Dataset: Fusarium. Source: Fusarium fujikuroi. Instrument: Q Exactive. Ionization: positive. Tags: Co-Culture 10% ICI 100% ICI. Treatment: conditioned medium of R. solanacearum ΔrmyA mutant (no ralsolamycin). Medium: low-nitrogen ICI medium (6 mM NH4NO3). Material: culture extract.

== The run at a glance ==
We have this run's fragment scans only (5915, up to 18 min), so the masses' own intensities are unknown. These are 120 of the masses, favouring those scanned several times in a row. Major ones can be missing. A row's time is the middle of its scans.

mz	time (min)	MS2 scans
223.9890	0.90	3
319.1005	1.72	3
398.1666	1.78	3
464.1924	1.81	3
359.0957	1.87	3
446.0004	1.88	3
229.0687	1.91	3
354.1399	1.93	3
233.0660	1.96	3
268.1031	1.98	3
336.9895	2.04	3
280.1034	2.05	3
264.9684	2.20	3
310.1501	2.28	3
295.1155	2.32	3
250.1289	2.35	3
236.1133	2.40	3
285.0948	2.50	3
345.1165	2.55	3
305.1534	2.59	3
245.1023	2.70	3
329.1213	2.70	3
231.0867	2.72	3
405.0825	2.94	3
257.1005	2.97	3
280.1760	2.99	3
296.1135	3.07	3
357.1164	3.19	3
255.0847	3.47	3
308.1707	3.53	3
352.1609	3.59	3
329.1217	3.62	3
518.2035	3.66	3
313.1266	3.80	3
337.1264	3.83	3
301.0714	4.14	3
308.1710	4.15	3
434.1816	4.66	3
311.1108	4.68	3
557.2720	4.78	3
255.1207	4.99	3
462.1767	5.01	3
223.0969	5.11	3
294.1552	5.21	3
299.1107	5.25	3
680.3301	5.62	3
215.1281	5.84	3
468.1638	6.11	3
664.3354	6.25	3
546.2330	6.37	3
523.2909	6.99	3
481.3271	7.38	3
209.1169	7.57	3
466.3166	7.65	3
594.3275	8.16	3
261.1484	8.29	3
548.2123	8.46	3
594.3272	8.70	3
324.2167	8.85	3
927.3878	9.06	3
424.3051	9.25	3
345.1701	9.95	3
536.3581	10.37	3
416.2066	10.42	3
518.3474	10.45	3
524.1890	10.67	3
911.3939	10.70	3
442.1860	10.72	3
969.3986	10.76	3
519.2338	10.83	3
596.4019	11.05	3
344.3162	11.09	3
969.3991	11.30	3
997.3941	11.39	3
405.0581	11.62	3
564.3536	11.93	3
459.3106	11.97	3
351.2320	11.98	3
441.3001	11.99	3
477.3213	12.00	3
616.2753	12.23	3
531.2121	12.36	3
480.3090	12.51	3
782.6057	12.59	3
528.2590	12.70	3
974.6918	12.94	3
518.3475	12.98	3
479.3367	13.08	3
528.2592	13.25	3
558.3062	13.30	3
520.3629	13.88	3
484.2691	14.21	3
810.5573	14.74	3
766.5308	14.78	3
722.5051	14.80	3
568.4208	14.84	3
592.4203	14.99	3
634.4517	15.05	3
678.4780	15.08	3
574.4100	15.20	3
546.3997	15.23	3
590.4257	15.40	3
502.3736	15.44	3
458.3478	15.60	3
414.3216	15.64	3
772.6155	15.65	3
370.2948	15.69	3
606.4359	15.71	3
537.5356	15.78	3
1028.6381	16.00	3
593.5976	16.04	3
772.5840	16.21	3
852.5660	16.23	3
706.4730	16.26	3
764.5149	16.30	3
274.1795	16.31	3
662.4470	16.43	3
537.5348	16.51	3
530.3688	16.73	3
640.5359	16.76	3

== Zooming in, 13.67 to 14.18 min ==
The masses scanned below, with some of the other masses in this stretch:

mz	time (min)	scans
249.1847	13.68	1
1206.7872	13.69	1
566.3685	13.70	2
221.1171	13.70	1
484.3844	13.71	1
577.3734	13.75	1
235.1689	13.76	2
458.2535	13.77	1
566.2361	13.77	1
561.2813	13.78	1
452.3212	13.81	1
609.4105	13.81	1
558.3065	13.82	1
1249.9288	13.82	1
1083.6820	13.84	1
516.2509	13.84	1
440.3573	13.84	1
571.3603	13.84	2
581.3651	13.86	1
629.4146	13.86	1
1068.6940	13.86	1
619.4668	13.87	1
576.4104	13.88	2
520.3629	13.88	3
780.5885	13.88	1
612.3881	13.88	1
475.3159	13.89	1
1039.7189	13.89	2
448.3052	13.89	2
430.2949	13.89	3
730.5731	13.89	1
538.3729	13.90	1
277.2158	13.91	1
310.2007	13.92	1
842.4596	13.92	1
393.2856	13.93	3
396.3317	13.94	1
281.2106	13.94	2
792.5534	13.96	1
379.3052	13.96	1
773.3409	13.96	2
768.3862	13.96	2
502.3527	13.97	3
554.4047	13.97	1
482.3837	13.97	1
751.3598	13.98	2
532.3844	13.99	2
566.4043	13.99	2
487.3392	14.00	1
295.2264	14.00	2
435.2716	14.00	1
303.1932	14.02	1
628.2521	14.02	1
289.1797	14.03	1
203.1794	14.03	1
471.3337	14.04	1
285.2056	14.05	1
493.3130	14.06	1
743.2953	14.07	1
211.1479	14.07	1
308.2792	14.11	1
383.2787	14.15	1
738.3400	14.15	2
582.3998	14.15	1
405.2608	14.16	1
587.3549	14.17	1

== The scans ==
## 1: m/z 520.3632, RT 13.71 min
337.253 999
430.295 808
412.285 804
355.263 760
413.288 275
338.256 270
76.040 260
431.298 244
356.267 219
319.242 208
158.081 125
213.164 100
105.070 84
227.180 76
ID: Ion formula probably C30H50NO6+.
Annotated peaks:
  76.040 = C2H6NO2+
  105.070 = C8H9+
  158.081 = C7H12NO3+
  213.164 = C16H21+
  227.180 = C17H23+
  355.263 = C24H35O2+
  412.285 = C23H40O6+•
  430.295 = C26H40NO4+ loss of C4H10O2

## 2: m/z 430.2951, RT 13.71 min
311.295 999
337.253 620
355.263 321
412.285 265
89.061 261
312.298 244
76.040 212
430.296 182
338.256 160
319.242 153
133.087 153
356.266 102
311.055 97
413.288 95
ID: Likely formula C26H43NO6 ([M+H-2H2O]+, ion C26H40NO4+). Class: Steroids and steroid derivatives.
Annotated peaks:
  76.040 = C2H6NO2+
  319.242 = C24H31+
  337.253 = C24H33O+ loss of C2H7NO3
  355.263 = C24H35O2+ loss of C2H5NO2
  412.285 = C26H38NO3+ loss of H2O
  430.296 = C26H40NO4+ (precursor)

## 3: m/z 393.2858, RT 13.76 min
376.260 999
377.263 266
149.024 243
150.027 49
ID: Ion formula probably C21H37N4O3+.
Annotated peaks:
  149.024 = C8H5O3+
  376.260 = C21H34N3O3+ loss of NH3
Chance of each structure for C21H33N3O3 [M+NH4]+:
  CC(C)(C)C(=O)Nc1cc(NC(=O)C(C)(C)C)cc(NC(=O)C(C)(C)C)c1 25%
  not listed 75%

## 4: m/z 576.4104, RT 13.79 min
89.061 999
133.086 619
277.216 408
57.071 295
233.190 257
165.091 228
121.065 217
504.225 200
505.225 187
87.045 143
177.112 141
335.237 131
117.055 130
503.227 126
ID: Tentatively Anapoe-X-114, CC(C)(C)CC(C)(C)c1ccc(OCCOCCOCCOCCOCCOCCOCCOCCO)cc1 (C30H54O9, [M+NH4]+). Class: Benzene and substituted derivatives.
Annotated peaks:
  57.071 = C4H9+
  87.045 = C4H7O2+
  89.061 = C4H9O2+
  117.055 = C5H9O3+
  121.065 = C8H9O+
  133.086 = C6H13O3+
  165.091 = C10H13O2+
  177.112 = C8H17O4+
  233.190 = C16H25O+
  277.216 = C18H29O2+
Chance of each structure for C30H54O9 [M+NH4]+:
  Anapoe-X-114, CC(C)(C)CC(C)(C)c1ccc(OCCOCCOCCOCCOCCOCCOCCOCCO)cc1 69%
  not listed 31%

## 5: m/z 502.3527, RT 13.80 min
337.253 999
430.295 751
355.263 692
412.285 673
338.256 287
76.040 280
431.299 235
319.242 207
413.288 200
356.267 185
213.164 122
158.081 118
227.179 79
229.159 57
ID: The ion is C30H48NO5+.
Annotated peaks:
  76.040 = C2H6NO2+
  158.081 = C7H12NO3+
  213.164 = C16H21+
  229.159 = C16H21O+
  337.253 = C24H33O+
  355.263 = C24H35O2+
  412.285 = C26H38NO3+ loss of C4H10O2
  430.295 = C26H40NO4+ loss of C4H8O

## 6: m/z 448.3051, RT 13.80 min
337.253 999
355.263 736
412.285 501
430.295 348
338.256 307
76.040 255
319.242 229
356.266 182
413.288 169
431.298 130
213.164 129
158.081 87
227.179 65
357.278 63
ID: The ion is C26H42NO5+. Class: Steroids and steroid derivatives.
Annotated peaks:
  76.040 = C2H6NO2+
  158.081 = C7H12NO3+
  213.164 = C16H21+
  319.242 = C24H31+
  337.253 = C24H33O+
  355.263 = C24H35O2+ loss of C2H7NO3
  412.285 = C26H38NO3+ loss of 2 H2O
  430.295 = C26H40NO4+ loss of H2O

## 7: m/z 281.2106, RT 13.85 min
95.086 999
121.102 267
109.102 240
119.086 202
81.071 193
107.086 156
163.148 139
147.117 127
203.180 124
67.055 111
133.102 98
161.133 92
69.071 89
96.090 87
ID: The ion is C17H29O3+.
Annotated peaks:
  67.055 = C5H7+
  69.071 = C5H9+
  81.071 = C6H9+
  95.086 = C7H11+
  107.086 = C8H11+
  109.102 = C8H13+
  119.086 = C9H11+
  121.102 = C9H13+
  133.102 = C10H13+
  147.117 = C11H15+
  161.133 = C12H17+
  163.148 = C12H19+
  203.180 = C15H23+ loss of C2H6O3

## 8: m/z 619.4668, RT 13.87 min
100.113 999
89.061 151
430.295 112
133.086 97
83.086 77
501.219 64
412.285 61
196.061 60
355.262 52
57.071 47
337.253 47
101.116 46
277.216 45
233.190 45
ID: Candidate ion formulas, none certain: C36H63N2O6+ 0.38. Low-mass fragments fit 133.086 C6H13O3+, 100.113 C6H14N+, 89.061 C4H9O2+, 83.086 C6H11+.

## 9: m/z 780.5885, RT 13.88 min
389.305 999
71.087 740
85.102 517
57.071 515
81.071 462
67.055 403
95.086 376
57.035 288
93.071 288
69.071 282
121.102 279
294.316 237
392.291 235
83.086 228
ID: The ion is C45H83NO7P+. Class: Glycerophospholipids.
Annotated peaks:
  57.035 = C3H5O+
  57.071 = C4H9+
  67.055 = C5H7+
  69.071 = C5H9+
  71.087 = C5H11+
  81.071 = C6H9+
  83.086 = C6H11+
  85.102 = C6H13+
  93.071 = C7H9+
  95.086 = C7H11+
  121.102 = C9H13+
  294.316 = C20H40N+
  389.305 = C25H41O3+

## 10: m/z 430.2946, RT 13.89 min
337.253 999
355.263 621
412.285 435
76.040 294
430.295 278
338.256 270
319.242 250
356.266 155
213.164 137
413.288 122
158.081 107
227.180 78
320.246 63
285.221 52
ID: The ion is C26H40NO4+. Class: Steroids and steroid derivatives.
Annotated peaks:
  76.040 = C2H6NO2+
  158.081 = C7H12NO3+
  213.164 = C16H21+
  227.180 = C17H23+
  285.221 = C20H29O+
  319.242 = C24H31+
  337.253 = C24H33O+ loss of C2H7NO3
  355.263 = C24H35O2+ loss of C2H5NO2
  412.285 = C26H38NO3+ loss of H2O
  430.295 = C26H40NO4+ (precursor)

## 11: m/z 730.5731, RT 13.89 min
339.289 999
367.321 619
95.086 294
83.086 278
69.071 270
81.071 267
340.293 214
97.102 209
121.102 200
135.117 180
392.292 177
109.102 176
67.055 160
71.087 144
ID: The ion is C41H81NO7P+. Class: Glycerophospholipids.
Annotated peaks:
  67.055 = C5H7+
  69.071 = C5H9+
  71.087 = C5H11+
  81.071 = C6H9+
  83.086 = C6H11+
  95.086 = C7H11+
  97.102 = C7H13+
  109.102 = C8H13+
  121.102 = C9H13+
  135.117 = C10H15+
  339.289 = C21H39O3+
  367.321 = C23H43O3+
  392.292 = C20H43NO4P+

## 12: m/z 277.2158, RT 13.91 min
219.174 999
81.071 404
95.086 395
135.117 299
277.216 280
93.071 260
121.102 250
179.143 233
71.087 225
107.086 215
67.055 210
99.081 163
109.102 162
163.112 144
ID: The ion is C18H29O2+.
Annotated peaks:
  67.055 = C5H7+
  71.087 = C5H11+
  81.071 = C6H9+
  93.071 = C7H9+
  95.086 = C7H11+
  99.081 = C6H11O+
  107.086 = C8H11+
  109.102 = C8H13+
  121.102 = C9H13+
  135.117 = C10H15+
  163.112 = C11H15O+
  179.143 = C12H19O+ loss of C6H10O
  219.174 = C15H23O+ loss of C3H6O
  277.216 = C18H29O2+ (precursor)

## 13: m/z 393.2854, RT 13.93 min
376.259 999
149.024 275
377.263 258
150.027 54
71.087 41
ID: Ion formula probably C21H37N4O3+.
Annotated peaks:
  71.087 = C5H11+
  149.024 = C8H5O3+
  376.259 = C21H34N3O3+ loss of NH3
Chance of each structure for C21H33N3O3 [M+NH4]+:
  CC(C)(C)C(=O)Nc1cc(NC(=O)C(C)(C)C)cc(NC(=O)C(C)(C)C)c1 25%
  not listed 75%

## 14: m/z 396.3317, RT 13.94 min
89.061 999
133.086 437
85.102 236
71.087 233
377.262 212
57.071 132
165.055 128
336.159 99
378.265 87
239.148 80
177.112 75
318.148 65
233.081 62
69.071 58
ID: Likely formula C20H42O6 ([M+NH4]+, ion C20H46NO6+). Class: Organooxygen compounds.
Annotated peaks:
  57.071 = C4H9+
  69.071 = C5H9+
  71.087 = C5H11+
  85.102 = C6H13+
  89.061 = C4H9O2+
  133.086 = C6H13O3+
  177.112 = C8H17O4+
Chance of each structure for C20H42O6 [M+NH4]+:
  2-[2-[2-[2-(2-decoxyethoxy)ethoxy]ethoxy]ethoxy]ethanol, CCCCCCCCCCOCCOCCOCCOCCOCCO 28%
  CCCCCCC(C)CCOCCOCCOCCOCCOCCO 4%
  CCCCCCCC(C)COCCOCCOCCOCCOCCO 4%
  not listed 64%

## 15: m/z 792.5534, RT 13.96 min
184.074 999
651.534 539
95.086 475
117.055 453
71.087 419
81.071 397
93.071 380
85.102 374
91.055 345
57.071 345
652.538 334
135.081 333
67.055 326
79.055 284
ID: The ion is C45H79NO8P+. Class: Glycerophospholipids.
Annotated peaks:
  57.071 = C4H9+
  67.055 = C5H7+
  71.087 = C5H11+
  79.055 = C6H7+
  81.071 = C6H9+
  85.102 = C6H13+
  91.055 = C7H7+
  93.071 = C7H9+
  95.086 = C7H11+
  117.055 = C5H9O3+
  135.081 = C9H11O+
  184.074 = C5H15NO4P+

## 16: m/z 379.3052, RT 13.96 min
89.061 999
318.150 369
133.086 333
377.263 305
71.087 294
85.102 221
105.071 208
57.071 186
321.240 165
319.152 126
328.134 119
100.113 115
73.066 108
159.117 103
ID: Appears at about the same time as scan 14, and the two masses fit one molecule, C20H42O6, as [M+NH4]+ there and [M+H]+ here. The ion is then C20H43O6+.
Annotated peaks:
  57.071 = C4H9+
  71.087 = C5H11+
  73.066 = C4H9O+
  85.102 = C6H13+
  89.061 = C4H9O2+
  105.071 = C8H9+
  133.086 = C6H13O3+
  159.117 = C12H15+

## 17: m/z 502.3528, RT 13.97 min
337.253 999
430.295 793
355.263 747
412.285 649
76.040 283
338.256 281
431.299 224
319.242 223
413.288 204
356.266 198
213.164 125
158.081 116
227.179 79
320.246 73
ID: The ion is C30H48NO5+.
Annotated peaks:
  76.040 = C2H6NO2+
  158.081 = C7H12NO3+
  213.164 = C16H21+
  227.179 = C17H23+
  337.253 = C24H33O+
  355.263 = C24H35O2+
  412.285 = C26H38NO3+ loss of C4H10O2
  430.295 = C26H40NO4+ loss of C4H8O

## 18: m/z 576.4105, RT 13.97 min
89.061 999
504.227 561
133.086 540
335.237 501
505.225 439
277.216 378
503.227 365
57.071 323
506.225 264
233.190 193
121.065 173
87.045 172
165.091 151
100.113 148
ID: Likely formula C30H54O9 ([M+NH4]+, ion C30H58NO9+). This scan alone may not settle the call.
Annotated peaks:
  57.071 = C4H9+
  87.045 = C4H7O2+
  89.061 = C4H9O2+
  121.065 = C8H9O+
  133.086 = C6H13O3+
  165.091 = C10H13O2+
  277.216 = C18H29O2+
Chance of each structure for C30H54O9 [M+NH4]+:
  Anapoe-X-114, CC(C)(C)CC(C)(C)c1ccc(OCCOCCOCCOCCOCCOCCOCCOCCO)cc1 48%
  CCCCCCCCc1ccc(OCCOCCOCCOCCOCCOCCOCCOCCO)cc1 10%
  not listed 42%

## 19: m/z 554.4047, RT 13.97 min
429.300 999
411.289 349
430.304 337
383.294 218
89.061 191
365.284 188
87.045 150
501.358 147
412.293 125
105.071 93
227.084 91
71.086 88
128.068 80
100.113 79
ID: Likely formula C31H52O7 ([M+NH4]+, ion C31H56NO7+). Much of the strong signal is not assigned to this ion.

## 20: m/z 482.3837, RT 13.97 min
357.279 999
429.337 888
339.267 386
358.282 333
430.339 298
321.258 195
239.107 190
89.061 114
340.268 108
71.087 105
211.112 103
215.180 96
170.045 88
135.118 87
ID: The ion is C28H52NO5+. Much of the strong signal is not assigned to this ion.

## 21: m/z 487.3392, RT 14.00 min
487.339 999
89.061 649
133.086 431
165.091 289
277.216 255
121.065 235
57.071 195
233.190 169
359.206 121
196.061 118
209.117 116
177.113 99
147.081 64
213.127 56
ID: [M+Na]+ of C28H48O5; a weak lead is CCC(O)COC(=O)CCC(C)C1CCC2C3CCC4CC(O)CCC4(C)C3CC(O)C12C or something close to it. Class: Steroids and steroid derivatives. This ion alone may not settle the call.
Annotated peaks:
  57.071 = C4H9+
  121.065 = C8H9O+
  147.081 = C10H11O+
  165.091 = C10H13O2+
  209.117 = C12H17O3+
  213.127 = C15H17O+
  233.190 = C16H25O+
  277.216 = C18H29O2+
  487.339 = C28H48NaO5+ (precursor)

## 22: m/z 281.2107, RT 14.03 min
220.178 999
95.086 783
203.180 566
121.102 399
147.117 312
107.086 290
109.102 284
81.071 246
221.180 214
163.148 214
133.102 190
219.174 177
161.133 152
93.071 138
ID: Likely formula C17H28O3 ([M+H]+, ion C17H29O3+).
Annotated peaks:
  81.071 = C6H9+
  93.071 = C7H9+
  95.086 = C7H11+
  107.086 = C8H11+
  109.102 = C8H13+
  121.102 = C9H13+
  133.102 = C10H13+
  147.117 = C11H15+
  161.133 = C12H17+
  163.148 = C12H19+
  203.180 = C15H23+ loss of C2H6O3
  219.174 = C15H23O+ loss of C2H6O2

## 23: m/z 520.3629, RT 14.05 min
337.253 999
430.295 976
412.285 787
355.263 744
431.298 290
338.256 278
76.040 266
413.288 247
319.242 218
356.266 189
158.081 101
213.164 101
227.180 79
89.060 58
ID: Ion formula probably C30H50NO6+.
Annotated peaks:
  76.040 = C2H6NO2+
  158.081 = C7H12NO3+
  213.164 = C16H21+
  227.180 = C17H23+
  355.263 = C24H35O2+
  412.285 = C23H40O6+•
  430.295 = C26H40NO4+ loss of C4H10O2

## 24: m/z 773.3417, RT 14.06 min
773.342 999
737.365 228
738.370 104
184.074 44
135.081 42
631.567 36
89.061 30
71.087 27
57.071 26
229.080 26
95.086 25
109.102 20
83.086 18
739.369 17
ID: Low-mass fragments fit 135.081 C9H11O+, 109.102 C8H13+, 95.086 C7H11+, 89.061 C4H9O2+, 83.086 C6H11+.

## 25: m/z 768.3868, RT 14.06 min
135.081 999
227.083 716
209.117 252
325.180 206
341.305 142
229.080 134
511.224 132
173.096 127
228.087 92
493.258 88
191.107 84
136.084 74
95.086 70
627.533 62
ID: Low-mass fragments fit 135.081 C9H11O+, 95.086 C7H11+.

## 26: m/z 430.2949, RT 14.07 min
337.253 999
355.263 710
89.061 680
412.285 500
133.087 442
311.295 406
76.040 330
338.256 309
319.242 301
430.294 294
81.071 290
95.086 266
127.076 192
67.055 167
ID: [M+H-2H2O]+ of C26H43NO6; a weak lead is glycocholic acid, CC(CCC(=O)NCC(=O)O)C1CCC2C3C(O)CC4CC(O)CCC4(C)C3CC(O)C12C or something close to it. Class: Steroids and steroid derivatives.
Annotated peaks:
  67.055 = C5H7+
  76.040 = C2H6NO2+
  81.071 = C6H9+
  95.086 = C7H11+
  127.076 = C7H11O2+
  319.242 = C24H31+
  337.253 = C24H33O+ loss of C2H7NO3
  355.263 = C24H35O2+ loss of C2H5NO2
  412.285 = C26H38NO3+ loss of H2O
  430.294 = C26H40NO4+ (precursor)

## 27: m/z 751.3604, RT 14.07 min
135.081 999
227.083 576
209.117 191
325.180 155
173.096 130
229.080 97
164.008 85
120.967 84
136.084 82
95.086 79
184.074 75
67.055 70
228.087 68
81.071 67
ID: Low-mass fragments fit 135.081 C9H11O+, 95.086 C7H11+, 81.071 C6H9+.

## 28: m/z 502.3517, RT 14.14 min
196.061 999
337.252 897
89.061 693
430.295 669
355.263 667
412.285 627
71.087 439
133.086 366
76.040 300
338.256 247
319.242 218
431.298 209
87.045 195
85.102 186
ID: Ion formula probably C30H48NO5+. This scan alone may not settle the call.
Annotated peaks:
  71.087 = C5H11+
  76.040 = C2H6NO2+
  85.102 = C6H13+
  87.045 = C4H7O2+
  196.061 = C9H10NO4+
  337.252 = C24H33O+
  355.263 = C24H35O2+
  412.285 = C26H38NO3+ loss of C4H10O2
  430.295 = C26H40NO4+ loss of C4H8O

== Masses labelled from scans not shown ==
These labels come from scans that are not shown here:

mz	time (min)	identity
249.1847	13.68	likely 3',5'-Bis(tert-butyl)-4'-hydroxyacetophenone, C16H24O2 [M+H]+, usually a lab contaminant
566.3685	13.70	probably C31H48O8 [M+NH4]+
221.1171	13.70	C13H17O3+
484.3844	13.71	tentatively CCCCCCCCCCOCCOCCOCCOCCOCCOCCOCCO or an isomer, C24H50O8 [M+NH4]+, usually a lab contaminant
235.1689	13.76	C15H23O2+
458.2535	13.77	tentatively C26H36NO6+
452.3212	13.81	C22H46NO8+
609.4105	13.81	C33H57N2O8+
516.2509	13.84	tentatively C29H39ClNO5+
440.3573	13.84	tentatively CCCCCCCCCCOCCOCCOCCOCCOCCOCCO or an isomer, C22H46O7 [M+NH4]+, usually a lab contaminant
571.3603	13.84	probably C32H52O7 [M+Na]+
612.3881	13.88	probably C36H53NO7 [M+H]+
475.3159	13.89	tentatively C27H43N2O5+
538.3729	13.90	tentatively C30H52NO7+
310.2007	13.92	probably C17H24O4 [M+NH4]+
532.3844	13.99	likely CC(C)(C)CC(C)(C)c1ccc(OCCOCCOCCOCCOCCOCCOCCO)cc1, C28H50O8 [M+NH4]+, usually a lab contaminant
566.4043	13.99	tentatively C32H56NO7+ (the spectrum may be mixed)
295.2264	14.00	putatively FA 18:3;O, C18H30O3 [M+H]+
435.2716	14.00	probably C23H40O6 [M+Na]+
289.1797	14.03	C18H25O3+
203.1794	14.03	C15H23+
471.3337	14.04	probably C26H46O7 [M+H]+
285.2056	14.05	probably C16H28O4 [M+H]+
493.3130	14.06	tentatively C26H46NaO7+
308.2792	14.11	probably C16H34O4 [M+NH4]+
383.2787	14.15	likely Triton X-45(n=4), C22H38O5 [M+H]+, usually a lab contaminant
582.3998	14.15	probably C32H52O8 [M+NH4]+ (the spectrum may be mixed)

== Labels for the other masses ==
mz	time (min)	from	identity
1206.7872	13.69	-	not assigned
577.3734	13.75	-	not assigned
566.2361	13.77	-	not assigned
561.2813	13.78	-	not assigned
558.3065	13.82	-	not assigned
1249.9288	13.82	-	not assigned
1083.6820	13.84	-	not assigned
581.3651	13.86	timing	probably [M+Na]+ of the molecule that gives 576.4104 (tentatively Anapoe-X-114), usually a lab contaminant
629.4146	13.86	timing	probably [M+NH4]+ of the molecule that gives 612.3881 (C36H53NO7)
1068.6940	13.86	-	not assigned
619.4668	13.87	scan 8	not assigned
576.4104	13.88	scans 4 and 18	tentatively Anapoe-X-114, C30H54O9 [M+NH4]+, usually a lab contaminant
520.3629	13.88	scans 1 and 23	tentatively C30H50NO6+
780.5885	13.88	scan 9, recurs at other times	C45H83NO7P+ (perhaps background, or a peak's tail)
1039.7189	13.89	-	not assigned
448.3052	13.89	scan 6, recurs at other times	C26H42NO5+ (perhaps background, or a peak's tail)
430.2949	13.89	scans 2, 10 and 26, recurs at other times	tentatively glycocholic acid or an isomer, C26H43NO6 [M+H-2H2O]+ (perhaps background, or a peak's tail)
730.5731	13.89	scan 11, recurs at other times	C41H81NO7P+ (perhaps background, or a peak's tail)
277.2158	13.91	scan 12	C18H29O2+
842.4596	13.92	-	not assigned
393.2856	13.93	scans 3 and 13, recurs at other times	tentatively C21H37N4O3+ (perhaps background, or a peak's tail)
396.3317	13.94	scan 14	probably C20H42O6 [M+NH4]+
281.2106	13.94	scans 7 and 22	probably C17H28O3 [M+H]+
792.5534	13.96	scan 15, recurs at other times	C45H79NO8P+ (perhaps background, or a peak's tail)
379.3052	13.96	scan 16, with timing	probably [M+H]+ of the molecule that gives 396.3317 (C20H42O6)
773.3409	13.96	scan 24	not assigned
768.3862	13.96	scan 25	not assigned
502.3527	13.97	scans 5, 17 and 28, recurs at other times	C30H48NO5+ (perhaps background, or a peak's tail)
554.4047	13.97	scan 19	probably C31H52O7 [M+NH4]+ (the spectrum may be mixed)
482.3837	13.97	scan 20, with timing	probably [M+NH4]+ of the molecule that gives 487.3392 (C28H48O5)
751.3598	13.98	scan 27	not assigned
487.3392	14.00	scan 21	tentatively CCC(O)COC(=O)CCC(C)C1CCC2C3CCC4CC(O)CCC4(C)C3CC(O)C12C or an isomer, C28H48O5 [M+Na]+
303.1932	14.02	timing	probably [M+Na]+ of the molecule that gives 281.2106 (C17H28O3)
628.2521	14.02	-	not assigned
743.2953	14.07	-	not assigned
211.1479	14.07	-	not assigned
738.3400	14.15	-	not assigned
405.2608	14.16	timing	probably [M+Na]+ of the molecule that gives 383.2787 (likely Triton X-45(n=4)), usually a lab contaminant
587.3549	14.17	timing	probably [M+Na]+ of the molecule that gives 582.3998 (C32H52O8)

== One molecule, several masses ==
- At 13.88 min, 2 masses probably come from one molecule, tentatively Anapoe-X-114 (C30H54O9), usually a lab contaminant: 576.4104 [M+NH4]+ and 581.3651 [M+Na]+.
- At 13.88 min, 2 masses probably come from one molecule, C36H53NO7: 612.3881 [M+H]+ and 629.4146 [M+NH4]+.
- At 13.94 min, 2 masses probably come from one molecule, C20H42O6: 396.3317 [M+NH4]+ and 379.3052 [M+H]+.
- At 13.94 min, 2 masses probably come from one molecule, C17H28O3: 281.2106 [M+H]+ and 303.1932 [M+Na]+.
- At 14.00 min, 2 masses probably come from one molecule, tentatively CCC(O)COC(=O)CCC(C)C1CCC2C3CCC4CC(O)CCC4(C)C3CC(O)C12C or an isomer (C28H48O5): 487.3392 [M+Na]+ and 482.3837 [M+NH4]+.
- At 14.15 min, 2 masses probably come from one molecule, likely Triton X-45(n=4) (C22H38O5), usually a lab contaminant: 383.2787 [M+H]+ and 405.2608 [M+Na]+.
- At 14.15 min, 2 masses probably come from one molecule, C32H52O8: 582.3998 [M+NH4]+ and 587.3549 [M+Na]+.